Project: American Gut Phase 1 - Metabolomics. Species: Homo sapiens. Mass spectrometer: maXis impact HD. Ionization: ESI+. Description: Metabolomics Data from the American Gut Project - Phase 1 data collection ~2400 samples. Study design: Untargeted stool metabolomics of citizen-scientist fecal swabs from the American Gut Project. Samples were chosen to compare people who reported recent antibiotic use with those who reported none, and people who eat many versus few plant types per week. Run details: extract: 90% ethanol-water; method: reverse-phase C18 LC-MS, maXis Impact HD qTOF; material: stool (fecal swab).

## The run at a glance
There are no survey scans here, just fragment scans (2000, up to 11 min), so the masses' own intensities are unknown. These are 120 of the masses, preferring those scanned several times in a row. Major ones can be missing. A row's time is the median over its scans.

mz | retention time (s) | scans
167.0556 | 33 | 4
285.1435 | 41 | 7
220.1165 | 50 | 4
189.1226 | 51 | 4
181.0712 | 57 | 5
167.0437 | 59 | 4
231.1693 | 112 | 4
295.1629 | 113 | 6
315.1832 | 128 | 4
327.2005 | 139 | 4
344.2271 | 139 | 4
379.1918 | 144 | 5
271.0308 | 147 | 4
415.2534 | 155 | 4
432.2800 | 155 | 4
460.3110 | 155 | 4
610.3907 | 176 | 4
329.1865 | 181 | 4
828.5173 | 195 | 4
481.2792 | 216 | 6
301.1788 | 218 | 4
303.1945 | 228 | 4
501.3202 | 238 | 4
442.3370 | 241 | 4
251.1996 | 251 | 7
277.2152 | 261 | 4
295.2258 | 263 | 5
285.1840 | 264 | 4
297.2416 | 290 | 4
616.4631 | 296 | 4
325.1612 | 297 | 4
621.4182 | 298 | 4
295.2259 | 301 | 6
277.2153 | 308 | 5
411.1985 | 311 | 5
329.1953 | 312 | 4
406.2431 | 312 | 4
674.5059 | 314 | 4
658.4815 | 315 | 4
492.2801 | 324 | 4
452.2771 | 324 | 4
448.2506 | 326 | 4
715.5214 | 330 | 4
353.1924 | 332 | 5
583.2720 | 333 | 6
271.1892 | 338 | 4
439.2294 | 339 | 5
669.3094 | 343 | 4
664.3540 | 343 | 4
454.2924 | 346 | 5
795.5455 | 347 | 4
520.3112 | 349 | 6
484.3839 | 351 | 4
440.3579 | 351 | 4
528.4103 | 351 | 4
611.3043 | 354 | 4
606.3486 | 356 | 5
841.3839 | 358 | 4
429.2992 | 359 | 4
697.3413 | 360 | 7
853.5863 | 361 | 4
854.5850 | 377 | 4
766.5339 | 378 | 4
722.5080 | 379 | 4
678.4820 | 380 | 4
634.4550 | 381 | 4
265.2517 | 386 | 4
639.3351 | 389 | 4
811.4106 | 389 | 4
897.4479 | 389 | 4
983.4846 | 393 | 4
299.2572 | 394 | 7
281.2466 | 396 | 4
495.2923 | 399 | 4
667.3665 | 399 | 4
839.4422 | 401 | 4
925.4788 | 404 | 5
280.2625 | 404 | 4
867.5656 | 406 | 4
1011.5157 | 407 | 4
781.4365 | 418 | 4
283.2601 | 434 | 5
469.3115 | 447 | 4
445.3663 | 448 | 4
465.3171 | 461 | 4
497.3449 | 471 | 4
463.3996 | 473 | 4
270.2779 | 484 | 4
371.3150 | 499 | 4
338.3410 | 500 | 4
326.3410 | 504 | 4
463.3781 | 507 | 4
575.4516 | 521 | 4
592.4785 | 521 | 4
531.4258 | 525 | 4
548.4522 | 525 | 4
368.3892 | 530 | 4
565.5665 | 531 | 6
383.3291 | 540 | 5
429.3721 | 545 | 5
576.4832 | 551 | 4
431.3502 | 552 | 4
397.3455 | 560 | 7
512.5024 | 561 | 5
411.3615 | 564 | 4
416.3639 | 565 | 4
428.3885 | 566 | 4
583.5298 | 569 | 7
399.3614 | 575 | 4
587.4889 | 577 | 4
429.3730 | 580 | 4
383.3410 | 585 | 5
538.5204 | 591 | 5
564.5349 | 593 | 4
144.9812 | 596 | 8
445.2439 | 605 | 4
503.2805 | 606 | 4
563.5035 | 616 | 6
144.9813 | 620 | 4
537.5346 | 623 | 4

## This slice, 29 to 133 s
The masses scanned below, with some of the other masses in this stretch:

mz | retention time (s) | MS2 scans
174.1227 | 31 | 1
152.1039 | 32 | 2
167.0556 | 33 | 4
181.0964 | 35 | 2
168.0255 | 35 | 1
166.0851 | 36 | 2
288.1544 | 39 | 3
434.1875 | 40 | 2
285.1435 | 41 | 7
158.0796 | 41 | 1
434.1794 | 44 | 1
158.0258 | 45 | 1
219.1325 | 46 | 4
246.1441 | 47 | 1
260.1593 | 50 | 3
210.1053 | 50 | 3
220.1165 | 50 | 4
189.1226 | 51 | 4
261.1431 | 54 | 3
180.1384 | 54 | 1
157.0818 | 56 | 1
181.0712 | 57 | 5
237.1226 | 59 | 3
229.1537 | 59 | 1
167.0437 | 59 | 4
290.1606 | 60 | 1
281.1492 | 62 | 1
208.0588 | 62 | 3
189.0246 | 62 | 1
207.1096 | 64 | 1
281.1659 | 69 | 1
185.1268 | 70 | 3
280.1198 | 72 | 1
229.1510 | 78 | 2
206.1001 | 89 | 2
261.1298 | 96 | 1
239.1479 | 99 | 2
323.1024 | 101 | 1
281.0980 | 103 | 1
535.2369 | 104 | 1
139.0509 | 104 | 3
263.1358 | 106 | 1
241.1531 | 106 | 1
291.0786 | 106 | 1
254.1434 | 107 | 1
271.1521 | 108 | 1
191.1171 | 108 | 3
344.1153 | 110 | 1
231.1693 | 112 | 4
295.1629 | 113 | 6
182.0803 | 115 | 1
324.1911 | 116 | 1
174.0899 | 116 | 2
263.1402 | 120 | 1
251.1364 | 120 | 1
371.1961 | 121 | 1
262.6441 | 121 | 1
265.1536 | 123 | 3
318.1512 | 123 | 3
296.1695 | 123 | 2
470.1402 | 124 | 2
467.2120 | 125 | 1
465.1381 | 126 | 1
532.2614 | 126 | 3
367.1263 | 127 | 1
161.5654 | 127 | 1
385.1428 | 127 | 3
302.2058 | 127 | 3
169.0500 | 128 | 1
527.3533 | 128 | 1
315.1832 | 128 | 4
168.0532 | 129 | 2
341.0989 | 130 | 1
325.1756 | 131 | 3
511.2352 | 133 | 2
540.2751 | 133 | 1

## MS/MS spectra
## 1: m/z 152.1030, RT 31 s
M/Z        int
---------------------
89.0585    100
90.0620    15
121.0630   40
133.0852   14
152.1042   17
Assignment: Formula: undetermined. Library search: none.

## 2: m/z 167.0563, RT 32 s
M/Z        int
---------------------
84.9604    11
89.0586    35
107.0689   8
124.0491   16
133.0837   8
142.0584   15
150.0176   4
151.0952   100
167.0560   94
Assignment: C6H7N4O2+; most likely C6H6N4O2 as [M+H]+. No structure assigned.

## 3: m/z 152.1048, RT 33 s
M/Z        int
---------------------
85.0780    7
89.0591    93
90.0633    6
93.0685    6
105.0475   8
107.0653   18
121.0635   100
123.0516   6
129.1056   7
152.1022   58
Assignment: Fragments with one fitting formula: 93.0685 C7H9+. Formula: undetermined. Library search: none.

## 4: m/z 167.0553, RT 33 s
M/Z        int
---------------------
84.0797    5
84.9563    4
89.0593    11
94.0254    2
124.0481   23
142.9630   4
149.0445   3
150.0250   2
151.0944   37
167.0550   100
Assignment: C6H7N4O2+; most likely C6H6N4O2 as [M+H]+. No structure assigned.

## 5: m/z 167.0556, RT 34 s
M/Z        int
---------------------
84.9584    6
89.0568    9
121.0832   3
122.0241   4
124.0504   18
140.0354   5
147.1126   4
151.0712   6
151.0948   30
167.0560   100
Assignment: Composition C6H7N4O2+; not identified further. A better scan would help confirm this.

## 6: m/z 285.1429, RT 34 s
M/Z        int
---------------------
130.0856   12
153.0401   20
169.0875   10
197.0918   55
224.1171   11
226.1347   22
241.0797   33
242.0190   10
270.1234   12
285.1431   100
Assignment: Ion formula probably C13H21N2O5+.

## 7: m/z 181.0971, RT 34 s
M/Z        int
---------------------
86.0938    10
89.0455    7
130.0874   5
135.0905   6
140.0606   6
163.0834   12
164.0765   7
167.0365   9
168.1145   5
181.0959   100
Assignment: Ion formula probably C9H13N2O2+. A better scan would help confirm this.

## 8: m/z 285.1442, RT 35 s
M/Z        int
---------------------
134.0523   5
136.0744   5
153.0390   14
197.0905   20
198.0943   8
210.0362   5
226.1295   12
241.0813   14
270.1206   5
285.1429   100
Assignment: Ion formula probably C13H21N2O5+. A better scan would help confirm this.

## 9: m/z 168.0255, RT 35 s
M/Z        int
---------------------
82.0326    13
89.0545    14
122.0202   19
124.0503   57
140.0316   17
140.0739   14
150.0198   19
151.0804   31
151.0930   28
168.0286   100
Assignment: Mass differences fit CH2O2 to 122.0202. Formula: undetermined. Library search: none.

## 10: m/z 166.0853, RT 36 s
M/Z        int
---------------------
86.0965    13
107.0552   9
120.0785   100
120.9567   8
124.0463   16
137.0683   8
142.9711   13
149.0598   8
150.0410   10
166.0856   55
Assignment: Composition C9H12NO2+; not identified further.

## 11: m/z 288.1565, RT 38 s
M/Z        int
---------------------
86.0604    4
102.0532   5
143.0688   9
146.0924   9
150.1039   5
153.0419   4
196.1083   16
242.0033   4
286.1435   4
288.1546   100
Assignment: Ion formula probably C15H23NNaO3+.

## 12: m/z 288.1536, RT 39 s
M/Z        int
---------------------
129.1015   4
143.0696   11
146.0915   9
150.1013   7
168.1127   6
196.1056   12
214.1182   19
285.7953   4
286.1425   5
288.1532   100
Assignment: Fragments with one fitting formula: 150.1013 C8H12N3+, 143.0696 C7H11O3+, 129.1015 C6H13N2O+. Formula: undetermined. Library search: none.

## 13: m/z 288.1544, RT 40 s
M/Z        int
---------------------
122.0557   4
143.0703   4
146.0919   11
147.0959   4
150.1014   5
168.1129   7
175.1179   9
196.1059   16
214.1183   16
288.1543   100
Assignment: Ion formula probably C15H23NNaO3+. A better scan would help confirm this. Confidence 0.82.
Assigned peaks: 288.1543: C15H23NNaO3+ precursor; 214.1183: C12H17NNaO+ (C3H6O2 lost); 146.0919: C8H13NNa+; 143.0703: C8H10NNa+•; 122.0557: C5H9NNaO+

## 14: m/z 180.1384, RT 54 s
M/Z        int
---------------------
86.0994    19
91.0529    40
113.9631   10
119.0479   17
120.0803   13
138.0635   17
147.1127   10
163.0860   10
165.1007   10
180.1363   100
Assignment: Ion formula probably C11H18NO+. A better scan would help confirm this.

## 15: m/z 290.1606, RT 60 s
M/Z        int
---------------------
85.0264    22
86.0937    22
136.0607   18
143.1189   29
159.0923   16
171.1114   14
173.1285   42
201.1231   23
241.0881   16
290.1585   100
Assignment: Fragments with one fitting formula: 171.1114 C8H15N2O2+, 136.0607 C5H6N5+. Commonly read as 136.0607 (protonated adenine), though other structures fit. Formula: undetermined. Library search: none.

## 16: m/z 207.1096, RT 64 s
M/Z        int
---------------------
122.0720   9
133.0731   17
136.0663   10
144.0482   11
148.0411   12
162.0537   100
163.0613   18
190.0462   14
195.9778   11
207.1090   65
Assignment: Ion formula probably C9H16N2NaO2+. This ion alone may not settle the call.

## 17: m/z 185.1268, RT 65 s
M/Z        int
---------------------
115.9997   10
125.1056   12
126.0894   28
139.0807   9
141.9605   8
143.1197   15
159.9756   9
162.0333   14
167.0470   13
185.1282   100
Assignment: Composition C9H17N2O2+; not identified further. A better scan would help confirm this.

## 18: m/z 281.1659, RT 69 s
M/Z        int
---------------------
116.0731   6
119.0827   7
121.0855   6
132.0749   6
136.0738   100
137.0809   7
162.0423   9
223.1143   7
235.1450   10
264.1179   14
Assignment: Formula: undetermined. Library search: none.

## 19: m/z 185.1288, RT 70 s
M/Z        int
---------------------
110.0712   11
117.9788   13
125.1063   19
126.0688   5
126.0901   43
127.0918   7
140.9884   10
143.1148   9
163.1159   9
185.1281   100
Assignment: Composition C9H17N2O2+; not identified further. A better scan would help confirm this.

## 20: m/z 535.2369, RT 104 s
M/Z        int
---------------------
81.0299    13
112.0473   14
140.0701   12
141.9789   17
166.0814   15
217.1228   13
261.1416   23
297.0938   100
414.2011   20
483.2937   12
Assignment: Fragments with one fitting formula: 140.0701 C7H10NO2+. Formula: undetermined. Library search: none.

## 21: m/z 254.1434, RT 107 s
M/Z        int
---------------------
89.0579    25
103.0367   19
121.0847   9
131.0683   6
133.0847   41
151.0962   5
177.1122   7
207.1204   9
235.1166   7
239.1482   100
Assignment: Formula: undetermined. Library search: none.

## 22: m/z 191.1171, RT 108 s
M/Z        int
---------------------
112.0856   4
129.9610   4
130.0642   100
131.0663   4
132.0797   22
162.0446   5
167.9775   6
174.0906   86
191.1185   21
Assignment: [M+H]+ of C11H14N2O; best candidate, uncertain: Tryptophanol, NC(CO)Cc1c[nH]c2ccccc12. Confidence 0.69. Likely class: Indoles and derivatives.
Candidates for C11H14N2O [M+H]+, with the chance of each: Tryptophanol, NC(CO)Cc1c[nH]c2ccccc12, p=69%; not listed, p=31%
Assigned peaks: 191.1185: C11H15N2O+ precursor; 174.0906: C11H12NO+ (NH3 lost); 132.0797: C9H10N+ (C2H5NO lost); 130.0642: C9H8N+ (C2H7NO lost)

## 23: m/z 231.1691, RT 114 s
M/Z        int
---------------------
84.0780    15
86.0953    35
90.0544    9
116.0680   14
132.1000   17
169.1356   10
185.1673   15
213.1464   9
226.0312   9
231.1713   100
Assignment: Fragments with one fitting formula: 90.0544 C3H8NO2+, 86.0953 C5H12N+. Commonly read as 86.0953 (leucine or isoleucine immonium), though other structures fit. Formula: undetermined. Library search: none.

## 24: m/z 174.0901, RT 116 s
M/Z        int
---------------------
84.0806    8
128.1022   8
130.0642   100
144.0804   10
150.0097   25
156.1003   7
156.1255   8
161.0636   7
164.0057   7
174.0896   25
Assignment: Tentative formulas, best first: C11H12NO+, score 0.59. If C11H12NO+: assigned product ions: 144.0804 C10H10N+, 130.0642 C9H8N+. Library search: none.

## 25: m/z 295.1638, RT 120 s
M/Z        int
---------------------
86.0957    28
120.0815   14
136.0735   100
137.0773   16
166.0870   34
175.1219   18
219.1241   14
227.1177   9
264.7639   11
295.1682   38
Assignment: Composition C15H23N2O4+; not identified further.

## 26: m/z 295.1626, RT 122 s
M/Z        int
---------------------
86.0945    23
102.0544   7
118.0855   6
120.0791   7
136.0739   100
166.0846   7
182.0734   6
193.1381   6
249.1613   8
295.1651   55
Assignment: Fragments with one fitting formula: 120.0791 C8H10N+, 118.0855 C5H12NO2+, 102.0544 C4H8NO2+. Formula: undetermined. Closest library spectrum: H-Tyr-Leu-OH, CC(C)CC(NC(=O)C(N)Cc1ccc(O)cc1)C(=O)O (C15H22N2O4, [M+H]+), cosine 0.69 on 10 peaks; too weak to name it.

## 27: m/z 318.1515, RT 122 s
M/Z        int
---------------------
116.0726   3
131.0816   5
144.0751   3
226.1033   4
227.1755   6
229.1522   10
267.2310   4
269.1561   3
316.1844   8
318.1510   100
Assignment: Fragments with one fitting formula: 144.0751 C5H10N3O2+. Formula: undetermined. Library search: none.

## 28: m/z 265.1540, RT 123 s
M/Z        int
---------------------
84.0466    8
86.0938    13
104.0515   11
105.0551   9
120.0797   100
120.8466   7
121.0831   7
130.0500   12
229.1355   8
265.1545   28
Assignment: C14H21N2O3+; most likely C14H20N2O3 as [M+H]+. No structure assigned. Confidence 0.84. Likely class: Carboxylic acids and derivatives.
Assigned peaks: 265.1545: C14H21N2O3+ precursor; 120.0797: C8H10N+

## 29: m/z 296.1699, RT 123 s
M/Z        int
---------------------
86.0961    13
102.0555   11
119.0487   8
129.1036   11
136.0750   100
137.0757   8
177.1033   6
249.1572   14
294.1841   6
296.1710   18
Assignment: Fragments with one fitting formula: 86.0961 C5H12N+. Tentative formulas, best first: C12H26NO7+, score 0.13. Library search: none.

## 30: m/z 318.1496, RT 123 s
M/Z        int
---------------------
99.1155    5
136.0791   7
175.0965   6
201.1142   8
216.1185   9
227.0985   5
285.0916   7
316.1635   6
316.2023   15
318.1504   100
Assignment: Fragments with one fitting formula: 99.1155 C7H15+. Formula: undetermined. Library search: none.

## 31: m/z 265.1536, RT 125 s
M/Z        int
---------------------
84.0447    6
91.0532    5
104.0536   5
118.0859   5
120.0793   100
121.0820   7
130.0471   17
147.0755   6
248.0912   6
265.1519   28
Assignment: C14H21N2O3+; most likely C14H20N2O3 as [M+H]+. No structure assigned. A better scan would help confirm this. Confidence 0.90.
Candidates for C14H20N2O3 [M+H]+, with the chance of each: Phenylalanylvaline, CC(C)C(NC(=O)C(N)Cc1ccccc1)C(=O)O, p=14%; not listed, p=86%
Assigned peaks: 265.1519: C14H21N2O3+ precursor; 147.0755: C5H11N2O3+; 120.0793: C8H10N+; 118.0859: C5H12NO2+; 91.0532: C7H7+; 84.0447: C4H6NO+

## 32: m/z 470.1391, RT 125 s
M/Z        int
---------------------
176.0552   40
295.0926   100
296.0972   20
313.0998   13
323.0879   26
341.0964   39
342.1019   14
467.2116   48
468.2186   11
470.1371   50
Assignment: C20H20N7O7+; most likely C20H19N7O7 as [M+H]+. No structure assigned. Confidence 0.83. Likely class: Carboxylic acids and derivatives.
Assigned peaks: 470.1371: C20H20N7O7+ precursor; 341.0964: C15H13N6O4+; 176.0552: C7H6N5O+

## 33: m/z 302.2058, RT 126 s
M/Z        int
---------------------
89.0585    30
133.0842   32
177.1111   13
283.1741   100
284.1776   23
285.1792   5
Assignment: Reads as magnesium adduct ion (MgC16H31O2Na+). Confidence 0.53.

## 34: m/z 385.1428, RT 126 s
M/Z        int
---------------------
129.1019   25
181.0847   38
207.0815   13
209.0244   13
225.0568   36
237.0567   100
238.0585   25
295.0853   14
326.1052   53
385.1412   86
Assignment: Ion formula probably C17H25N2O6S+. A better scan would help confirm this. Confidence 0.71.
Assigned peaks: 385.1412: C17H25N2O6S+ precursor; 295.0853: C14H17NO4S+•; 237.0567: C12H13O3S+; 225.0568: C11H13O3S+; 209.0244: C10H9O3S+; 207.0815: C12H15OS+; 181.0847: C10H13O3+; 129.1019: C6H13N2O+

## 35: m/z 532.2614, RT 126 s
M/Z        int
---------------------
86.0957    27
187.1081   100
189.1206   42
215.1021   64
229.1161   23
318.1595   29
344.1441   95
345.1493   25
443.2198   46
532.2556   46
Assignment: Fragments with one fitting formula: 86.0957 C5H12N+. Commonly read as 86.0957 (leucine or isoleucine immonium), though other structures fit. Formula: undetermined. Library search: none.

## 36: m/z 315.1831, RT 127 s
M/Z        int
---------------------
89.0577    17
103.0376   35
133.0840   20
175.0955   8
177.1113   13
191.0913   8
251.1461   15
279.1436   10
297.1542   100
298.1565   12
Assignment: Reads as magnesium adduct ion (MgC15H31O3S+). Confidence 0.50.

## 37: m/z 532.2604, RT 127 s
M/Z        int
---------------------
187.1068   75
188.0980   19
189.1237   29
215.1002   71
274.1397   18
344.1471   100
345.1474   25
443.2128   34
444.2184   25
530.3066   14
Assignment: Formula: undetermined. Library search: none.

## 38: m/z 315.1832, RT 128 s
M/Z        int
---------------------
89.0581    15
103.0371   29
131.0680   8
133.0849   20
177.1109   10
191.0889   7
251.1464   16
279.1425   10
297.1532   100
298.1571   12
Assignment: Reads as magnesium adduct ion (MgC15H31O3S+). Confidence 0.50.

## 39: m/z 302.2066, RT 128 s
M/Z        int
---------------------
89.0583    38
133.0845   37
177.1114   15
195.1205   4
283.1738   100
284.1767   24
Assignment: Reads as magnesium adduct ion (MgC16H31O2Na+). Confidence 0.53.

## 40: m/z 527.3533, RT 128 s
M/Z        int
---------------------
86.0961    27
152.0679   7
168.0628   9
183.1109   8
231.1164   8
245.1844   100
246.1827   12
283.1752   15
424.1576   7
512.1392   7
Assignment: Fragments with one fitting formula: 86.0961 C5H12N+. Commonly read as 86.0961 (leucine or isoleucine immonium), though other structures fit. Formula: undetermined. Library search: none.

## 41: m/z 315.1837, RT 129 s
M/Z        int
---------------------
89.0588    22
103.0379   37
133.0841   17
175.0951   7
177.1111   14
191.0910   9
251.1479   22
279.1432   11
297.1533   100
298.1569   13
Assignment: Reads as magnesium adduct ion (MgC15H31O3S+). Confidence 0.50.

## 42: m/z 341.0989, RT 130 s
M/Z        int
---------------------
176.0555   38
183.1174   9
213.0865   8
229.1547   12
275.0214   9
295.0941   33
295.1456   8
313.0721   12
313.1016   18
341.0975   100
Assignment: Ion formula probably C15H13N6O4+.

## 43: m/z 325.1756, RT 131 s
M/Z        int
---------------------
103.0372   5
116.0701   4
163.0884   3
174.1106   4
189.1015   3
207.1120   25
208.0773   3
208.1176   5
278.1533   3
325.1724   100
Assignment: C16H25N2O5+; most likely C16H24N2O5 as [M+H]+. No structure assigned. A better scan would help confirm this. Confidence 0.73.
Assigned peaks: 325.1724: C16H25N2O5+ precursor; 207.1120: C11H15N2O2+; 189.1015: C11H13N2O+; 174.1106: C8H16NO3+; 116.0701: C5H10NO2+; 103.0372: C4H7O3+

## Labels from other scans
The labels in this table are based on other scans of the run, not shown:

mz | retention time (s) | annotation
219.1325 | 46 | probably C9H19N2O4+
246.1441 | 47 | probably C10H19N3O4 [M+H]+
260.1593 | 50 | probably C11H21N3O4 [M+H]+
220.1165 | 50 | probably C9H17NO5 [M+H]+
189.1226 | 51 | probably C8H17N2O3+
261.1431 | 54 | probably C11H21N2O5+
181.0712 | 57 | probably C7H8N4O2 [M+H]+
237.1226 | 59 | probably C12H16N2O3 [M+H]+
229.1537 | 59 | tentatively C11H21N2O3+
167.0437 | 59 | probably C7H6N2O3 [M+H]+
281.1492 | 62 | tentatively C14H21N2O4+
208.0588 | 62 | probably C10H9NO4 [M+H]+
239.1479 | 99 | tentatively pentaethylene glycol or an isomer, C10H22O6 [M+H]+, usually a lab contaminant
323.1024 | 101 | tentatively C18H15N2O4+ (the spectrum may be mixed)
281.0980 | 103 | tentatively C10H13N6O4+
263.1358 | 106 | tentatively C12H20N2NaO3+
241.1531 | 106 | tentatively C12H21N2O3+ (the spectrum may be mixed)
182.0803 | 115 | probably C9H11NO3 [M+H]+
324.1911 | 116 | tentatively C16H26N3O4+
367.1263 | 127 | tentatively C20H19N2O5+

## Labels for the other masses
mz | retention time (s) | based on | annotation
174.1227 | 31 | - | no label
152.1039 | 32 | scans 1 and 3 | no label
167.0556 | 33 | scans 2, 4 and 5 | probably C6H6N4O2 [M+H]+
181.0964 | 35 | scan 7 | tentatively C9H13N2O2+
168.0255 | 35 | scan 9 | no label
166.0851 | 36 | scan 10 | probably C9H12NO2+
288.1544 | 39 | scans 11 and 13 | tentatively C15H23NNaO3+
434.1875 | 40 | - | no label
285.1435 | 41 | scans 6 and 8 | tentatively C13H21N2O5+
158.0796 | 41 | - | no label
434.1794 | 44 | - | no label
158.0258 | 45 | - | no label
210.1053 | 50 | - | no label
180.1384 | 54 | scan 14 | tentatively C11H18NO+
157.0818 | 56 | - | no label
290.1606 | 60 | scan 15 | no label
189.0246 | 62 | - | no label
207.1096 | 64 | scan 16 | tentatively C9H16N2NaO2+
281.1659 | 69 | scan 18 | no label
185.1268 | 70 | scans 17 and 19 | probably C9H17N2O2+
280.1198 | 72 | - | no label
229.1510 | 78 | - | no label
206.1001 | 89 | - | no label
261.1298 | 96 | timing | probably [M+Na]+ of the molecule that gives 239.1479 (tentatively pentaethylene glycol or an isomer), usually a lab contaminant
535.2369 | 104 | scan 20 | no label
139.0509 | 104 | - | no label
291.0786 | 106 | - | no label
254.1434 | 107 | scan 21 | no label
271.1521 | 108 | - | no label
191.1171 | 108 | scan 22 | tentatively Tryptophanol, C11H14N2O [M+H]+
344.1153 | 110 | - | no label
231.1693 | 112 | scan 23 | no label
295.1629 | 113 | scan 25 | probably C15H23N2O4+
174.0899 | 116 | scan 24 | no label
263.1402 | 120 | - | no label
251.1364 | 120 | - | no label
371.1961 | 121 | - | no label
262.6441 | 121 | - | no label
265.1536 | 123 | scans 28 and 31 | probably C14H20N2O3 [M+H]+
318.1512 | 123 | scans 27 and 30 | no label
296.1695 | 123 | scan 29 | no label
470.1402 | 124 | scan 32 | probably C20H19N7O7 [M+H]+
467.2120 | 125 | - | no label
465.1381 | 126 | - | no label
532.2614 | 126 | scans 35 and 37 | no label
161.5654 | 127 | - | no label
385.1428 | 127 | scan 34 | tentatively C17H25N2O6S+
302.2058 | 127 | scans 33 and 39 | probably a magnesium adduct ion
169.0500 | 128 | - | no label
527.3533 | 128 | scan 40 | no label
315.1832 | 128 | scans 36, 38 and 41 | probably a magnesium adduct ion
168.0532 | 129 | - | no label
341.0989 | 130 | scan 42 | tentatively C15H13N6O4+
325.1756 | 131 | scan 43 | probably C16H24N2O5 [M+H]+
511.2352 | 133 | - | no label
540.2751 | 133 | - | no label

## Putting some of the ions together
- At 99 s, 2 masses probably come from one molecule, tentatively pentaethylene glycol or an isomer (C10H22O6), usually a lab contaminant: 239.1479 [M+H]+ and 261.1298 [M+Na]+.